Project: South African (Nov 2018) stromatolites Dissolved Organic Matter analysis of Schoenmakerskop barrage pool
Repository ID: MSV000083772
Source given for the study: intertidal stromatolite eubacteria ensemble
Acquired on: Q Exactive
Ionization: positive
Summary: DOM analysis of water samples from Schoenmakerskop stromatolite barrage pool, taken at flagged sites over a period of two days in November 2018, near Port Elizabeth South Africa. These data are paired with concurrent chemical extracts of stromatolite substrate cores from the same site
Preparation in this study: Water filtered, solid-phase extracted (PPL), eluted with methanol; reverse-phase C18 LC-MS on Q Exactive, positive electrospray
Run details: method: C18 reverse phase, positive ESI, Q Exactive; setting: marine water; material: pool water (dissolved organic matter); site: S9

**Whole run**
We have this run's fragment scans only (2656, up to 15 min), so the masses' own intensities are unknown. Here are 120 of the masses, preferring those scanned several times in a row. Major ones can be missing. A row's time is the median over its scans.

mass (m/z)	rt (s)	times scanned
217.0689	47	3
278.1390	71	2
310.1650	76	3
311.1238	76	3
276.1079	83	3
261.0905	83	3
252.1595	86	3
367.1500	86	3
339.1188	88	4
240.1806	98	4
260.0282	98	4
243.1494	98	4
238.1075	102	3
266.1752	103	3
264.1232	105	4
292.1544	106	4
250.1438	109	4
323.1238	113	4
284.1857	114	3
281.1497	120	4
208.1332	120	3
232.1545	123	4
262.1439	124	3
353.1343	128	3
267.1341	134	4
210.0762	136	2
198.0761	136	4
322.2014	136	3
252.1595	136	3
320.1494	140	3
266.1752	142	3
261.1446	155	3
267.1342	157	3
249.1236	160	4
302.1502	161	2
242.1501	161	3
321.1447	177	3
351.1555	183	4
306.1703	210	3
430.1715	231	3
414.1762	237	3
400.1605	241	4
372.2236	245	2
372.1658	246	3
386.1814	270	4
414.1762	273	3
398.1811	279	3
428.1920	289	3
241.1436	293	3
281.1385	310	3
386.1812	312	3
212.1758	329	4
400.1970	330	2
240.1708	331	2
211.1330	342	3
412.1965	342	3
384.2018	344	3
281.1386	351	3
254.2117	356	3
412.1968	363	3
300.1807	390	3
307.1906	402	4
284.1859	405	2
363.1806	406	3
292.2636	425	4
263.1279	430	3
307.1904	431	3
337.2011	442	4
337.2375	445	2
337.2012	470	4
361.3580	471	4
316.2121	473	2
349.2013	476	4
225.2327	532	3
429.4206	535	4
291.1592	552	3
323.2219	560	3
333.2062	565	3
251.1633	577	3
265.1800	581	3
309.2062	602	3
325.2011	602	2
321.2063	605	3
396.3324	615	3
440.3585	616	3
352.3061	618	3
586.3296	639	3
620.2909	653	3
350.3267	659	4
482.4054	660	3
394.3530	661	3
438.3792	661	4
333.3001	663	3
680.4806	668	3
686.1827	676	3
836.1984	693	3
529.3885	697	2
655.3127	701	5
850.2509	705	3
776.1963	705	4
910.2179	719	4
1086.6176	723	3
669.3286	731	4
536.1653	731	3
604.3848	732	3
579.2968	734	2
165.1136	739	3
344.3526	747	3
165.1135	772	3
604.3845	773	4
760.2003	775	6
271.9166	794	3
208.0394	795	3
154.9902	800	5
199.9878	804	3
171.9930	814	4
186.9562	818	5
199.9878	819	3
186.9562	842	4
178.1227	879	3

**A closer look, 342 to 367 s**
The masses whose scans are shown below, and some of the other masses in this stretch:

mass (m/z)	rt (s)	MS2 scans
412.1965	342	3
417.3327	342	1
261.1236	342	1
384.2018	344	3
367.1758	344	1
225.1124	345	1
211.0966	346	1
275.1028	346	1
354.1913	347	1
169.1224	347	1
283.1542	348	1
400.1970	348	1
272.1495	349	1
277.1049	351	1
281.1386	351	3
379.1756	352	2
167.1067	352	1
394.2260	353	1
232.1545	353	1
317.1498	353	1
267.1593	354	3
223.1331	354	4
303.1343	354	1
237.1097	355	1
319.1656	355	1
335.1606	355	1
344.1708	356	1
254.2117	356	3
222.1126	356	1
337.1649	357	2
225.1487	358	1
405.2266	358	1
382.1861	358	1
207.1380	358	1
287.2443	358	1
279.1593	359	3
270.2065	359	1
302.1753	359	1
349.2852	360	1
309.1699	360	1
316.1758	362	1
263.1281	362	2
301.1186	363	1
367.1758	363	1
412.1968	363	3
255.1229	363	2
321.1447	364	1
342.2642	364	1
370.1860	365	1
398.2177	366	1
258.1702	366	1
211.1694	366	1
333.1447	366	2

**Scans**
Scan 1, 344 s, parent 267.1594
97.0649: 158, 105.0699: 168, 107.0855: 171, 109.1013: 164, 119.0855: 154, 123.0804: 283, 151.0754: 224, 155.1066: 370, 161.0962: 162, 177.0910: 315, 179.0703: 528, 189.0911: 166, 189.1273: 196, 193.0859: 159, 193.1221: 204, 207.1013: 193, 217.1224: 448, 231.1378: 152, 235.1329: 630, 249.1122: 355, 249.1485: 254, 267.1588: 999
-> Composition C15H23O4+; not identified further. Estimated probability 1.00.
Fragment ions:
  97.0649 C6H9O+ (C9H14O3 lost)
  105.0699 C8H9+ (C7H14O4 lost)
  107.0855 C8H11+ (C7H12O4 lost)
  109.1013 C8H13+ (C7H10O4 lost)
  119.0855 C9H11+ (C6H12O4 lost)
  123.0804 C8H11O+ (C7H12O3 lost)
  151.0754 C9H11O2+ (C6H12O2 lost)
  155.1066 C9H15O2+ (C6H8O2 lost)
  161.0962 C11H13O+ (C4H10O3 lost)
  177.0910 C11H13O2+ (C4H10O2 lost)
  179.0703 C10H11O3+ (C5H12O lost)
  189.0911 C12H13O2+
  189.1273 C13H17O+ (C2H6O3 lost)
  193.0859 C11H13O3+ (C4H10O lost)
  193.1221 C12H17O2+ (C3H6O2 lost)
  207.1013 C12H15O3+ (C3H8O lost)
  217.1224 C14H17O2+
  231.1378 C15H19O2+ (2 H2O lost)
  235.1329 C14H19O3+ (CH4O lost)
  249.1485 C15H21O3+ (H2O lost)
  267.1588 C15H23O4+ precursor

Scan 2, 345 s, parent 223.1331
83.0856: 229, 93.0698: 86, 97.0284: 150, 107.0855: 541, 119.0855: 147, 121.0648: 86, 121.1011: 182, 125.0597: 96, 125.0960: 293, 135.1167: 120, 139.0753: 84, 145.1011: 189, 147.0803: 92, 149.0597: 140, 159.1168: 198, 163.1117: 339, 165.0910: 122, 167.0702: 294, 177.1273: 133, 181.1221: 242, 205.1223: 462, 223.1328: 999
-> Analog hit: 2-(6-hydroxy-6-methyloctyl)-2H-furan-5-one | CCC(C)(O)CCCCCC1C=CC(=O)O1 | [M+H-H2O]+ | delta +13.9793 | +O -H2. 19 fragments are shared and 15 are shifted. That gives C13H19O3+. The formula is firmer than the structure.
Fragment ions:
  83.0856 C6H11+ (C7H8O3 lost)
  93.0698 C7H9+ (C6H10O3 lost)
  97.0284 C5H5O2+ (C8H14O lost)
  107.0855 C8H11+ (C5H8O3 lost)
  119.0855 C9H11+ (C4H8O3 lost)
  121.0648 C8H9O+ (C5H10O2 lost)
  121.1011 C9H13+ (C4H6O3 lost)
  125.0597 C7H9O2+ (C6H10O lost)
  125.0960 C8H13O+ (C5H6O2 lost)
  135.1167 C10H15+ (C3H4O3 lost)
  139.0753 C8H11O2+ (C5H8O lost)
  145.1011 C11H13+ (C2H6O3 lost)
  147.0803 C10H11O+ (C3H8O2 lost)
  149.0597 C9H9O2+ (C4H10O lost)
  163.1117 C11H15O+ (C2H4O2 lost)
  167.0702 C9H11O3+ (C4H8 lost)
  177.1273 C12H17O+ (CH2O2 lost)
  205.1223 C13H17O2+ (H2O lost)
  223.1328 C13H19O3+ precursor

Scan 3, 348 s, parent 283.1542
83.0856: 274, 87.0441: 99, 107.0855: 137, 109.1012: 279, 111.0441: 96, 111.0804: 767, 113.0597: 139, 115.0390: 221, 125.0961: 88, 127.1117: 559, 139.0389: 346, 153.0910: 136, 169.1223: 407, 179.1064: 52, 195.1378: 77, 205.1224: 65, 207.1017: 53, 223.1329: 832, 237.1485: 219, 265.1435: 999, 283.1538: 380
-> Composition C15H23O5+; not identified further. Estimated probability 1.00.
Fragment ions:
  83.0856 C6H11+
  87.0441 C4H7O2+ (C11H16O3 lost)
  107.0855 C8H11+ (C7H12O5 lost)
  109.1012 C8H13+ (C7H10O5 lost)
  111.0441 C6H7O2+ (C9H16O3 lost)
  111.0804 C7H11O+ (C8H12O4 lost)
  113.0597 C6H9O2+ (C9H14O3 lost)
  115.0390 C5H7O3+ (C10H16O2 lost)
  125.0961 C8H13O+ (C7H10O4 lost)
  127.1117 C8H15O+ (C7H8O4 lost)
  139.0389 C7H7O3+ (C8H16O2 lost)
  153.0910 C9H13O2+ (C6H10O3 lost)
  169.1223 C10H17O2+ (C5H6O3 lost)
  179.1064 C11H15O2+ (C4H8O3 lost)
  195.1378 C12H19O2+ (C3H4O3 lost)
  205.1224 C13H17O2+ (C2H6O3 lost)
  207.1017 C12H15O3+ (C3H8O2 lost)
  223.1329 C13H19O3+ (C2H4O2 lost)
  237.1485 C14H21O3+ (CH2O2 lost)
  265.1435 C15H21O4+ (H2O lost)
  283.1538 C15H23O5+ precursor

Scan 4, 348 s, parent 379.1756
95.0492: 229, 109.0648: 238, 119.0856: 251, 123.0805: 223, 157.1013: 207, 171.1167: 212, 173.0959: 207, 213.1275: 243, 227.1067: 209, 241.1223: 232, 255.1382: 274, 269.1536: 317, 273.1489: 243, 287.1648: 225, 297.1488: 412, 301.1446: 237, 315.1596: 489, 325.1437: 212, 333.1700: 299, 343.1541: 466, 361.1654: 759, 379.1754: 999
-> C20H27O7+; most likely C20H26O7 as [M+H]+. No structure assigned. Estimated probability 0.96.
Fragment ions:
  95.0492 C6H7O+
  109.0648 C7H9O+
  119.0856 C9H11+
  123.0805 C8H11O+
  157.1013 C12H13+
  171.1167 C13H15+
  173.0959 C12H13O+
  213.1275 C15H17O+ (C5H10O6 lost)
  227.1067 C15H15O2+ (C5H12O5 lost)
  241.1223 C16H17O2+ (C4H10O5 lost)
  255.1382 C17H19O2+ (C3H8O5 lost)
  269.1536 C18H21O2+ (C2H6O5 lost)
  273.1489 C17H21O3+ (C3H6O4 lost)
  287.1648 C18H23O3+ (C2H4O4 lost)
  297.1488 C19H21O3+
  315.1596 C19H23O4+ (CH2O2 + H2O lost)
  325.1437 C20H21O4+ (3 H2O lost)
  333.1700 C19H25O5+ (CH2O2 lost)
  343.1541 C20H23O5+ (2 H2O lost)
  361.1654 C20H25O6+ (H2O lost)
  379.1754 C20H27O7+ precursor

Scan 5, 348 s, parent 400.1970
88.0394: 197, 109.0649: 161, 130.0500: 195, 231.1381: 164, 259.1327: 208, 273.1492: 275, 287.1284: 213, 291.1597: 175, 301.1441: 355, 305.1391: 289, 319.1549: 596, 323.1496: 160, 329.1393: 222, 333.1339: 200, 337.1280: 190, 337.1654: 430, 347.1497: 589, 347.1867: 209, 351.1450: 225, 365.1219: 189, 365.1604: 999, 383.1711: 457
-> Composition C19H30NO8+; not identified further. Estimated probability 1.00.
Fragment ions:
  109.0649 C7H9O+
  231.1381 C15H19O2+ (C4H11NO6 lost)
  259.1327 C16H19O3+
  273.1492 C17H21O3+
  287.1284 C17H19O4+
  291.1597 C17H23O4+ (C2H7NO4 lost)
  301.1441 C18H21O4+
  305.1391 C17H21O5+
  319.1549 C18H23O5+
  323.1496 C17H23O6+ (C2H7NO2 lost)
  329.1393 C19H21O5+
  333.1339 C18H21O6+
  337.1280 C17H21O7+
  337.1654 C18H25O6+ (CH5NO2 lost)
  347.1497 C19H23O6+ (2 H2O + NH3 lost)
  351.1450 C18H23O7+
  365.1604 C19H25O7+ (H2O + NH3 lost)
  383.1711 C19H27O8+ (NH3 lost)

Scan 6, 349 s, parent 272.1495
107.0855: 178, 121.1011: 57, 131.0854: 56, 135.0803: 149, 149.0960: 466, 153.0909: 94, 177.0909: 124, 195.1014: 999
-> Composition C13H22NO5+; not identified further. Estimated probability 1.00.
Fragment ions:
  107.0855 C8H11+ (C5H11NO5 lost)
  121.1011 C9H13+ (C4H9NO5 lost)
  131.0854 C10H11+
  135.0803 C9H11O+ (C4H11NO4 lost)
  149.0960 C10H13O+ (C3H9NO4 lost)
  153.0909 C9H13O2+ (C4H9NO3 lost)
  177.0909 C11H13O2+
  195.1014 C11H15O3+ (C2H7NO2 lost)

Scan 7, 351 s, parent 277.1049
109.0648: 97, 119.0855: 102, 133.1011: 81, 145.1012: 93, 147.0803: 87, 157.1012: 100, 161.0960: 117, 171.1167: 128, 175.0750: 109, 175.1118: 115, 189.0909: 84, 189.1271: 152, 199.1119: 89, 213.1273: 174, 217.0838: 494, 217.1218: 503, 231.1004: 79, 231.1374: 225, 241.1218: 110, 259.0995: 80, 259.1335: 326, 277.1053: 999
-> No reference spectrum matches. No confident formula. Neutral losses: CH2O2 to 231.1004, C2H4O2 to 217.0838. Low-mass fragments fit 171.1167 C13H15+, 145.1012 C11H13+, 133.1011 C10H13+, 119.0855 C9H11+, 109.0648 C7H9O+.

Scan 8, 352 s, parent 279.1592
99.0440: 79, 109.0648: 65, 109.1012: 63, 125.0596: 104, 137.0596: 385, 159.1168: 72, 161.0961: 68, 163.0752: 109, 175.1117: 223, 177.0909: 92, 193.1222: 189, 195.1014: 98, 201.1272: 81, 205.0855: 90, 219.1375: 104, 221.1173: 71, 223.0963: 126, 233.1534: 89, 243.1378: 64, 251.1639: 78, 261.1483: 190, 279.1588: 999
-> Composition C16H23O4+; not identified further. Estimated probability 1.00.
Fragment ions:
  99.0440 C5H7O2+ (C11H16O2 lost)
  109.0648 C7H9O+ (C9H14O3 lost)
  109.1012 C8H13+ (C8H10O4 lost)
  125.0596 C7H9O2+ (C9H14O2 lost)
  137.0596 C8H9O2+ (C8H14O2 lost)
  159.1168 C12H15+ (C4H8O4 lost)
  161.0961 C11H13O+ (C5H10O3 lost)
  163.0752 C10H11O2+ (C6H12O2 lost)
  175.1117 C12H15O+ (C4H8O3 lost)
  177.0909 C11H13O2+ (C5H10O2 lost)
  193.1222 C12H17O2+ (C4H6O2 lost)
  195.1014 C11H15O3+ (C5H8O lost)
  201.1272 C14H17O+ (C2H6O3 lost)
  205.0855 C12H13O3+ (C4H10O lost)
  219.1375 C14H19O2+ (C2H4O2 lost)
  221.1173 C13H17O3+ (C3H6O lost)
  223.0963 C12H15O4+ (C4H8 lost)
  233.1534 C15H21O2+ (CH2O2 lost)
  243.1378 C16H19O2+ (2 H2O lost)
  251.1639 C15H23O3+ (CO lost)
  261.1483 C16H21O3+ (H2O lost)
  279.1588 C16H23O4+ precursor

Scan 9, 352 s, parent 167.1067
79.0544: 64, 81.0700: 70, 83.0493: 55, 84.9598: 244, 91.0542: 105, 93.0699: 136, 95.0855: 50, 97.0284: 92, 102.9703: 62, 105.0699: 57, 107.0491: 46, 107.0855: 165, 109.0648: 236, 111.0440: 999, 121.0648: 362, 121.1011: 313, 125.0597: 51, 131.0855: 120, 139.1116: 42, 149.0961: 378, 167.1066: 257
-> Composition C10H15O2+; not identified further. Estimated probability 1.00.
Fragment ions:
  79.0544 C6H7+ (C4H8O2 lost)
  81.0700 C6H9+ (C4H6O2 lost)
  83.0493 C5H7O+ (C5H8O lost)
  91.0542 C7H7+ (C3H8O2 lost)
  93.0699 C7H9+ (C3H6O2 lost)
  95.0855 C7H11+ (C3H4O2 lost)
  97.0284 C5H5O2+ (C5H10 lost)
  105.0699 C8H9+ (C2H6O2 lost)
  107.0491 C7H7O+ (C3H8O lost)
  107.0855 C8H11+ (C2H4O2 lost)
  109.0648 C7H9O+ (C3H6O lost)
  111.0440 C6H7O2+ (C4H8 lost)
  121.0648 C8H9O+ (C2H6O lost)
  121.1011 C9H13+ (CH2O2 lost)
  125.0597 C7H9O2+ (C3H6 lost)
  131.0855 C10H11+ (2 H2O lost)
  139.1116 C9H15O+ (CO lost)
  149.0961 C10H13O+ (H2O lost)
  167.1066 C10H15O2+ precursor

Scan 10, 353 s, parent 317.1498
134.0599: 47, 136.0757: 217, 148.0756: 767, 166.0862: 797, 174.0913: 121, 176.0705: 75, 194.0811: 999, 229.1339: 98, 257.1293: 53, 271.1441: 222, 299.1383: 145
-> C17H21N2O4+; most likely C17H20N2O4 as [M+H]+. No structure assigned. Estimated probability 0.85.
Fragment ions:
  134.0599 C8H8NO+ (C9H13NO3 lost)
  136.0757 C8H10NO+ (C9H11NO3 lost)
  148.0756 C9H10NO+ (C8H11NO3 lost)
  166.0862 C9H12NO2+ (C8H9NO2 lost)
  174.0913 C11H12NO+ (C6H9NO3 lost)
  176.0705 C10H10NO2+ (C7H11NO2 lost)
  194.0811 C10H12NO3+ (C7H9NO lost)
  229.1339 C14H17N2O+ (C3H4O3 lost)
  257.1293 C15H17N2O2+ (C2H4O2 lost)
  271.1441 C16H19N2O2+ (CH2O2 lost)
  299.1383 C17H19N2O3+ (H2O lost)
Chance of each structure for C17H20N2O4 [M+H]+:
  Cc1c(C=O)[nH]c(Cc2[nH]c(C=O)c(C)c2CCC(=O)O)c1C (in silico) (0.13)
  Cc1c(C=O)[nH]c(Cc2[nH]c(C=O)c(CCC(=O)O)c2C)c1C (in silico) (0.03)
  not listed (0.84)

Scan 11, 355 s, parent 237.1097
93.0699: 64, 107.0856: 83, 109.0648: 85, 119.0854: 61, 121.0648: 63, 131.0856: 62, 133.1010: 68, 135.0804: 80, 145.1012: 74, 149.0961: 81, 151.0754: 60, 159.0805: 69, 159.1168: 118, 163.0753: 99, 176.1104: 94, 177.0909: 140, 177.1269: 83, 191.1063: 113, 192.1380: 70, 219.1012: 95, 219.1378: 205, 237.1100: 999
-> Best ion formula, uncertain: C11H18NaO4+. Estimated probability 0.59.
Fragment ions:
  93.0699 C7H9+ (C4H9NaO4 lost)
  107.0856 C8H11+ (C3H7NaO4 lost)
  109.0648 C7H9O+ (C4H9NaO3 lost)
  119.0854 C9H11+
  121.0648 C8H9O+
  131.0856 C10H11+
  133.1010 C10H13+
  135.0804 C9H11O+
  145.1012 C11H13+
  149.0961 C10H13O+
  151.0754 C9H11O2+
  159.0805 C11H11O+
  163.0753 C10H11O2+
  177.0909 C11H13O2+
  237.1100 C11H18NaO4+ precursor

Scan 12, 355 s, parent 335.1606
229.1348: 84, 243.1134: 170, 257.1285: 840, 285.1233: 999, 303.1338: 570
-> C17H23N2O5+; most likely C17H22N2O5 as [M+H]+. No structure assigned. Estimated probability 0.92.
Fragment ions:
  243.1134 C14H15N2O2+ (C3H8O3 lost)
  257.1285 C15H17N2O2+ (C2H6O3 lost)
  285.1233 C16H17N2O3+
  303.1338 C16H19N2O4+ (CH4O lost)

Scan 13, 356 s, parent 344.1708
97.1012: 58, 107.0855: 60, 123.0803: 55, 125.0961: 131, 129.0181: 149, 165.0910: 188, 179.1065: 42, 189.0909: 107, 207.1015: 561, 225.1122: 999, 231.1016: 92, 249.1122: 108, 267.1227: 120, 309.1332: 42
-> C16H26NO7+; most likely C16H22O7 as [M+NH4]+. No structure assigned. Estimated probability 1.00.
Fragment ions:
  97.1012 C7H13+
  107.0855 C8H11+
  123.0803 C8H11O+
  125.0961 C8H13O+
  129.0181 C5H5O4+
  165.0910 C10H13O2+ (C6H13NO5 lost)
  179.1065 C11H15O2+ (C5H11NO5 lost)
  189.0909 C12H13O2+
  207.1015 C12H15O3+ (C4H11NO4 lost)
  225.1122 C12H17O4+ (C4H9NO3 lost)
  231.1016 C14H15O3+
  249.1122 C14H17O4+
  267.1227 C14H19O5+ (C2H7NO2 lost)
  309.1332 C16H21O6+ (H2O + NH3 lost)

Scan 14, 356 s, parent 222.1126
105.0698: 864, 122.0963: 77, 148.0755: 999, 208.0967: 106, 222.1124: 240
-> C12H16NO3+; most likely C12H15NO3 as [M+H]+. No structure assigned. Estimated probability 1.00. Likely class: Fatty Acyls.
Fragment ions:
  105.0698 C8H9+ (C4H7NO3 lost)
  122.0963 C8H12N+ (C4H4O3 lost)
  148.0755 C9H10NO+ (C3H6O2 lost)
  208.0967 C11H14NO3+ (CH2 lost)
  222.1124 C12H16NO3+ precursor
Chance of each structure for C12H15NO3 [M+H]+:
  methyl 3-oxo-3-(2-phenylethylamino)propanoate, COC(=O)CC(=O)NCCc1ccccc1 (0.18)
  O=C(O)CCC(=O)NCCc1ccccc1 (0.04)
  not listed (0.78)

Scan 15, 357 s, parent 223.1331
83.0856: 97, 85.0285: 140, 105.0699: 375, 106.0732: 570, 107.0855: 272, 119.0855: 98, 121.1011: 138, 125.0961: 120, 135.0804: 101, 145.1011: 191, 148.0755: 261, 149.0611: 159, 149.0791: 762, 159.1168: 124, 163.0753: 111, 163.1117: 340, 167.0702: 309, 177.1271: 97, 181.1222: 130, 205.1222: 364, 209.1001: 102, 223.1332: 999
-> C13H19O3+; most likely C13H18O3 as [M+H]+. No structure assigned. Estimated probability 0.81.
Fragment ions:
  83.0856 C6H11+ (C7H8O3 lost)
  85.0285 C4H5O2+ (C9H14O lost)
  105.0699 C8H9+ (C5H10O3 lost)
  107.0855 C8H11+ (C5H8O3 lost)
  119.0855 C9H11+ (C4H8O3 lost)
  121.1011 C9H13+ (C4H6O3 lost)
  125.0961 C8H13O+ (C5H6O2 lost)
  135.0804 C9H11O+ (C4H8O2 lost)
  145.1011 C11H13+ (C2H6O3 lost)
  159.1168 C12H15+ (CH2O2 + H2O lost)
  163.0753 C10H11O2+ (C3H8O lost)
  163.1117 C11H15O+ (C2H4O2 lost)
  167.0702 C9H11O3+ (C4H8 lost)
  177.1271 C12H17O+ (CH2O2 lost)
  181.1222 C11H17O2+ (C2H2O lost)
  205.1222 C13H17O2+ (H2O lost)
  223.1332 C13H19O3+ precursor

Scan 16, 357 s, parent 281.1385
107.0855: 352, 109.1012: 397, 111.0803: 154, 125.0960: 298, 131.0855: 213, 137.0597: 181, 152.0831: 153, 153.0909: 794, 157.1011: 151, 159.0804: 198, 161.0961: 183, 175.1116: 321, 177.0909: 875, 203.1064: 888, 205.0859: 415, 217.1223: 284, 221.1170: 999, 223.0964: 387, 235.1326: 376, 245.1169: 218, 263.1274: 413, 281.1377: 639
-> C15H21O5+; most likely C15H20O5 as [M+H]+. No structure assigned. Estimated probability 0.86.
Fragment ions:
  107.0855 C8H11+ (C7H10O5 lost)
  109.1012 C8H13+ (C7H8O5 lost)
  111.0803 C7H11O+ (C8H10O4 lost)
  125.0960 C8H13O+ (C7H8O4 lost)
  131.0855 C10H11+ (C5H10O5 lost)
  137.0597 C8H9O2+ (C7H12O3 lost)
  152.0831 C9H12O2+•
  153.0909 C9H13O2+ (C6H8O3 lost)
  157.1011 C12H13+ (C3H8O5 lost)
  159.0804 C11H11O+ (C4H10O4 lost)
  161.0961 C11H13O+ (C4H8O4 lost)
  175.1116 C12H15O+ (C3H6O4 lost)
  177.0909 C11H13O2+ (C4H8O3 lost)
  203.1064 C13H15O2+ (C2H6O3 lost)
  205.0859 C12H13O3+ (C3H8O2 lost)
  217.1223 C14H17O2+ (CH2O2 + H2O lost)
  221.1170 C13H17O3+ (C2H4O2 lost)
  223.0964 C12H15O4+ (C3H6O lost)
  235.1326 C14H19O3+ (CH2O2 lost)
  245.1169 C15H17O3+ (2 H2O lost)
  263.1274 C15H19O4+ (H2O lost)
  281.1377 C15H21O5+ precursor

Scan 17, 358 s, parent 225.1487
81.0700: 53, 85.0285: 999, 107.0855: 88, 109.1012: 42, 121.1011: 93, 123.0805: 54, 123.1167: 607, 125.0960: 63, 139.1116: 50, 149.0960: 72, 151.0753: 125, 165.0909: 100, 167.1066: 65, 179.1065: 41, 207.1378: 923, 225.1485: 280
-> C13H21O3+; most likely C13H20O3 as [M+H]+. No structure assigned. Estimated probability 0.96.
Fragment ions:
  81.0700 C6H9+ (C7H12O3 lost)
  85.0285 C4H5O2+ (C9H16O lost)
  107.0855 C8H11+ (C5H10O3 lost)
  109.1012 C8H13+ (C5H8O3 lost)
  121.1011 C9H13+ (C4H8O3 lost)
  123.0805 C8H11O+ (C5H10O2 lost)
  123.1167 C9H15+ (C4H6O3 lost)
  125.0960 C8H13O+ (C5H8O2 lost)
  139.1116 C9H15O+ (C4H6O2 lost)
  149.0960 C10H13O+ (C3H8O2 lost)
  151.0753 C9H11O2+ (C4H10O lost)
  165.0909 C10H13O2+ (C3H8O lost)
  167.1066 C10H15O2+ (C3H6O lost)
  179.1065 C11H15O2+ (C2H6O lost)
  207.1378 C13H19O2+ (H2O lost)
  225.1485 C13H21O3+ precursor

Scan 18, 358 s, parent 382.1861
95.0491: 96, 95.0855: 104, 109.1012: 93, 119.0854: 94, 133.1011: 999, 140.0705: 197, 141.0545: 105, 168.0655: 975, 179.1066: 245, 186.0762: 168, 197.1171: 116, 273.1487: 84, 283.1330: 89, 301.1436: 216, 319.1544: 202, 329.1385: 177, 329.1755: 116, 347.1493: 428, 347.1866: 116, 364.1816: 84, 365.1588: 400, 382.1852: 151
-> Composition C19H28NO7+; not identified further. Estimated probability 1.00.
Fragment ions:
  95.0491 C6H7O+
  95.0855 C7H11+
  109.1012 C8H13+
  119.0854 C9H11+
  133.1011 C10H13+
  141.0545 C7H9O3+
  168.0655 C8H10NO3+
  179.1066 C11H15O2+
  186.0762 C8H12NO4+ (C11H16O3 lost)
  197.1171 C11H17O3+ (C8H11NO4 lost)
  273.1487 C17H21O3+ (C2H7NO4 lost)
  283.1330 C18H19O3+
  301.1436 C18H21O4+
  319.1544 C18H23O5+ (CH5NO2 lost)
  329.1385 C19H21O5+ (2 H2O + NH3 lost)
  347.1493 C19H23O6+ (H2O + NH3 lost)
  365.1588 C19H25O7+ (NH3 lost)
  382.1852 C19H28NO7+ precursor

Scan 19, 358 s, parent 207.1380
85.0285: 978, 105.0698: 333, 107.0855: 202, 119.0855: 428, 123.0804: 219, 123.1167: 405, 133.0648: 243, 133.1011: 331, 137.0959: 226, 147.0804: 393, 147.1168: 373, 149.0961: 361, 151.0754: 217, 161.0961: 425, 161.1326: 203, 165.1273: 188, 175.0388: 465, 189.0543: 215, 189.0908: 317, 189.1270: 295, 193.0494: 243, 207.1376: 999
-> Composition C13H19O2+; not identified further. Estimated probability 1.00.
Fragment ions:
  85.0285 C4H5O2+ (C9H14 lost)
  105.0698 C8H9+ (C5H10O2 lost)
  107.0855 C8H11+ (C5H8O2 lost)
  119.0855 C9H11+ (C4H8O2 lost)
  123.0804 C8H11O+ (C5H8O lost)
  123.1167 C9H15+ (C4H4O2 lost)
  133.0648 C9H9O+ (C4H10O lost)
  133.1011 C10H13+ (C3H6O2 lost)
  137.0959 C9H13O+ (C4H6O lost)
  147.0804 C10H11O+ (C3H8O lost)
  147.1168 C11H15+ (C2H4O2 lost)
  149.0961 C10H13O+ (C3H6O lost)
  151.0754 C9H11O2+ (C4H8 lost)
  161.0961 C11H13O+ (C2H6O lost)
  161.1326 C12H17+ (CH2O2 lost)
  165.1273 C11H17O+ (C2H2O lost)
  189.1270 C13H17O+ (H2O lost)
  207.1376 C13H19O2+ precursor

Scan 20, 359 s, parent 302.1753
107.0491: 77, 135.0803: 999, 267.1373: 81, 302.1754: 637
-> [M+NH4]+ of C18H20O3; a weak lead is 4-[2-[4-(oxiran-2-ylmethoxy)phenyl]propan-2-yl]phenol, CC(C)(c1ccc(O)cc1)c1ccc(OCC2CO2)cc1 or something close to it. Estimated probability 0.50.
Fragment ions:
  107.0491 C7H7O+ (C11H17NO2 lost)
  135.0803 C9H11O+ (C9H13NO2 lost)
  267.1373 C18H19O2+ (H2O + NH3 lost)
  302.1754 C18H24NO3+ precursor
Chance of each structure for C18H20O3 [M+NH4]+:
  4-[2-[4-(oxiran-2-ylmethoxy)phenyl]propan-2-yl]phenol, CC(C)(c1ccc(O)cc1)c1ccc(OCC2CO2)cc1 (0.27)
  not listed (0.73)

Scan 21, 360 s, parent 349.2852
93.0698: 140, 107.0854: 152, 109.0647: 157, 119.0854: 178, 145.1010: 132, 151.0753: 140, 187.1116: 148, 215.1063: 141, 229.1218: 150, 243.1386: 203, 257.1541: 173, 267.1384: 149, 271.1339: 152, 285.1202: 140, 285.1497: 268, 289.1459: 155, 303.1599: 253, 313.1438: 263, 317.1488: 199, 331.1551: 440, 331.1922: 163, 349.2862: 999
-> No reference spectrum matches. No confident formula. Low-mass fragments fit 151.0753 C9H11O2+, 145.1010 C11H13+, 119.0854 C9H11+, 109.0647 C7H9O+, 107.0854 C8H11+, 93.0698 C7H9+.

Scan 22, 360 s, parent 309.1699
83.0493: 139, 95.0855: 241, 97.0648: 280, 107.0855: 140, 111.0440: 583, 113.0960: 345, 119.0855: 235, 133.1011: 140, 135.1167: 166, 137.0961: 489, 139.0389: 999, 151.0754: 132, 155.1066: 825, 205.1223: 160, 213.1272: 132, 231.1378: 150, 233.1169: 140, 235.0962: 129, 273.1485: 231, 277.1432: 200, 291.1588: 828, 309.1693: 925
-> Composition C17H25O5+; not identified further. Estimated probability 0.99.
Fragment ions:
  83.0493 C5H7O+
  95.0855 C7H11+
  97.0648 C6H9O+
  107.0855 C8H11+
  111.0440 C6H7O2+ (C11H18O3 lost)
  113.0960 C7H13O+ (C10H12O4 lost)
  119.0855 C9H11+ (C8H14O5 lost)
  133.1011 C10H13+ (C7H12O5 lost)
  135.1167 C10H15+ (C7H10O5 lost)
  137.0961 C9H13O+ (C8H12O4 lost)
  139.0389 C7H7O3+ (C10H18O2 lost)
  151.0754 C9H11O2+ (C8H14O3 lost)
  155.1066 C9H15O2+ (C8H10O3 lost)
  205.1223 C13H17O2+ (C4H8O3 lost)
  213.1272 C15H17O+
  231.1378 C15H19O2+ (C2H6O3 lost)
  233.1169 C14H17O3+ (C3H8O2 lost)
  235.0962 C13H15O4+ (C4H10O lost)
  273.1485 C17H21O3+ (2 H2O lost)
  277.1432 C16H21O4+ (CH4O lost)
  291.1588 C17H23O4+ (H2O lost)
  309.1693 C17H25O5+ precursor

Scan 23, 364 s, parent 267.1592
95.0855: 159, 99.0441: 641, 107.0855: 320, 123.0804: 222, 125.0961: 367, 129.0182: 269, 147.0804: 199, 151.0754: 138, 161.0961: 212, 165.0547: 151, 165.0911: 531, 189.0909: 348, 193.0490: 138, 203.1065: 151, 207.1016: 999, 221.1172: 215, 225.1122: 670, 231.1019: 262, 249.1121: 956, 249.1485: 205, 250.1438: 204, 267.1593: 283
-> Composition C15H23O4+; not identified further. Estimated probability 1.00.
Fragment ions:
  95.0855 C7H11+ (C8H12O4 lost)
  99.0441 C5H7O2+ (C10H16O2 lost)
  107.0855 C8H11+ (C7H12O4 lost)
  123.0804 C8H11O+ (C7H12O3 lost)
  125.0961 C8H13O+ (C7H10O3 lost)
  129.0182 C5H5O4+ (C10H18 lost)
  147.0804 C10H11O+ (C5H12O3 lost)
  151.0754 C9H11O2+ (C6H12O2 lost)
  161.0961 C11H13O+ (C4H10O3 lost)
  165.0547 C9H9O3+ (C6H14O lost)
  165.0911 C10H13O2+ (C5H10O2 lost)
  189.0909 C12H13O2+
  203.1065 C13H15O2+
  207.1016 C12H15O3+ (C3H8O lost)
  221.1172 C13H17O3+ (C2H6O lost)
  225.1122 C12H17O4+ (C3H6 lost)
  249.1485 C15H21O3+ (H2O lost)
  267.1593 C15H23O4+ precursor

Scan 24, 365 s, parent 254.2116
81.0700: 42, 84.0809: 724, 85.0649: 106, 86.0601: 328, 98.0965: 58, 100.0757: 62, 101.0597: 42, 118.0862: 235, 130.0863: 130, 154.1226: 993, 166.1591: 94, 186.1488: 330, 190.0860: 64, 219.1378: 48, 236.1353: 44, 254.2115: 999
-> Composition C15H28NO2+; not identified further. Estimated probability 0.98.
Fragment ions:
  81.0700 C6H9+ (C9H19NO2 lost)
  84.0809 C5H10N+ (C10H18O2 lost)
  85.0649 C5H9O+ (C10H19NO lost)
  86.0601 C4H8NO+ (C11H20O lost)
  98.0965 C6H12N+ (C9H16O2 lost)
  100.0757 C5H10NO+ (C10H18O lost)
  101.0597 C5H9O2+ (C10H19N lost)
  118.0862 C5H12NO2+ (C10H16 lost)
  130.0863 C6H12NO2+ (C9H16 lost)
  154.1226 C9H16NO+ (C6H12O lost)
  166.1591 C11H20N+ (C4H8O2 lost)
  186.1488 C10H20NO2+ (C5H8 lost)
  254.2115 C15H28NO2+ precursor

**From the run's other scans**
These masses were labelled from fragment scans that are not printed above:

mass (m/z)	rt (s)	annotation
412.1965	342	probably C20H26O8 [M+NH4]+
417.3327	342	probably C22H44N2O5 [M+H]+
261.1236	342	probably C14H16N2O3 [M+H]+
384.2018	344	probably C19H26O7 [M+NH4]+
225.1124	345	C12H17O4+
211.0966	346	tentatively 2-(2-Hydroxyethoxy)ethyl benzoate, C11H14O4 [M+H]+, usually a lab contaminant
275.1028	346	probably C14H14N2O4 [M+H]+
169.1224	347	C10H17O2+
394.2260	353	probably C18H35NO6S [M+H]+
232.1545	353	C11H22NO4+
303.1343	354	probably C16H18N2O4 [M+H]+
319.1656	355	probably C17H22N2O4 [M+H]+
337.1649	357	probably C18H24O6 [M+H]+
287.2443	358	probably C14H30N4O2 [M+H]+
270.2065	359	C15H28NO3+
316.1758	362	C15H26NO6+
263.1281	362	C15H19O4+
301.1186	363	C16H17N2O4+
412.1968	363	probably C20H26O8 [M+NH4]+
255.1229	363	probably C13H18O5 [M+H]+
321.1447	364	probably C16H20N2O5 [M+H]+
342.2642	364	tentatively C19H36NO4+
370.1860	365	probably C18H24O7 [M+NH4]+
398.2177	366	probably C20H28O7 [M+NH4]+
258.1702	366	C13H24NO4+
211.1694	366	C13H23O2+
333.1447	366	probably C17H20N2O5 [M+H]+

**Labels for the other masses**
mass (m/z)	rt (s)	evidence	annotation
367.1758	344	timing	probably [M+H]+ of the molecule that gives 384.2018 (C19H26O7)
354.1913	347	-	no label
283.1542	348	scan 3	C15H23O5+
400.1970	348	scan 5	C19H30NO8+
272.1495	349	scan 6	C13H22NO5+
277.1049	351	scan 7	no label
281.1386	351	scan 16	probably C15H20O5 [M+H]+
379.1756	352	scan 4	probably C20H26O7 [M+H]+
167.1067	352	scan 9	C10H15O2+
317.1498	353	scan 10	probably C17H20N2O4 [M+H]+
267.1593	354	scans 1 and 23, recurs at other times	C15H23O4+ (perhaps background, or a peak's tail)
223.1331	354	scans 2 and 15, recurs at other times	probably C13H18O3 [M+H]+ (perhaps background, or a peak's tail)
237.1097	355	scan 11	tentatively C11H18NaO4+
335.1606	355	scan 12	probably C17H22N2O5 [M+H]+
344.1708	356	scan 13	probably C16H22O7 [M+NH4]+
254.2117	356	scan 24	C15H28NO2+
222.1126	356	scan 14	probably C12H15NO3 [M+H]+
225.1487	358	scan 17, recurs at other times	probably C13H20O3 [M+H]+ (perhaps background, or a peak's tail)
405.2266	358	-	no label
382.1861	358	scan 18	C19H28NO7+
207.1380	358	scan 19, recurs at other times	C13H19O2+ (perhaps background, or a peak's tail)
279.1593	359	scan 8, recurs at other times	C16H23O4+ (perhaps background, or a peak's tail)
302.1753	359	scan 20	tentatively 4-[2-[4-(oxiran-2-ylmethoxy)phenyl]propan-2-yl]phenol or an isomer, C18H20O3 [M+NH4]+, usually a lab contaminant
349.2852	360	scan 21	no label
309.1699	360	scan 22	C17H25O5+
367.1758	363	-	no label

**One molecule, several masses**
- At 344 s, 2 masses probably come from one molecule, C19H26O7: 384.2018 [M+NH4]+ and 367.1758 [M+H]+.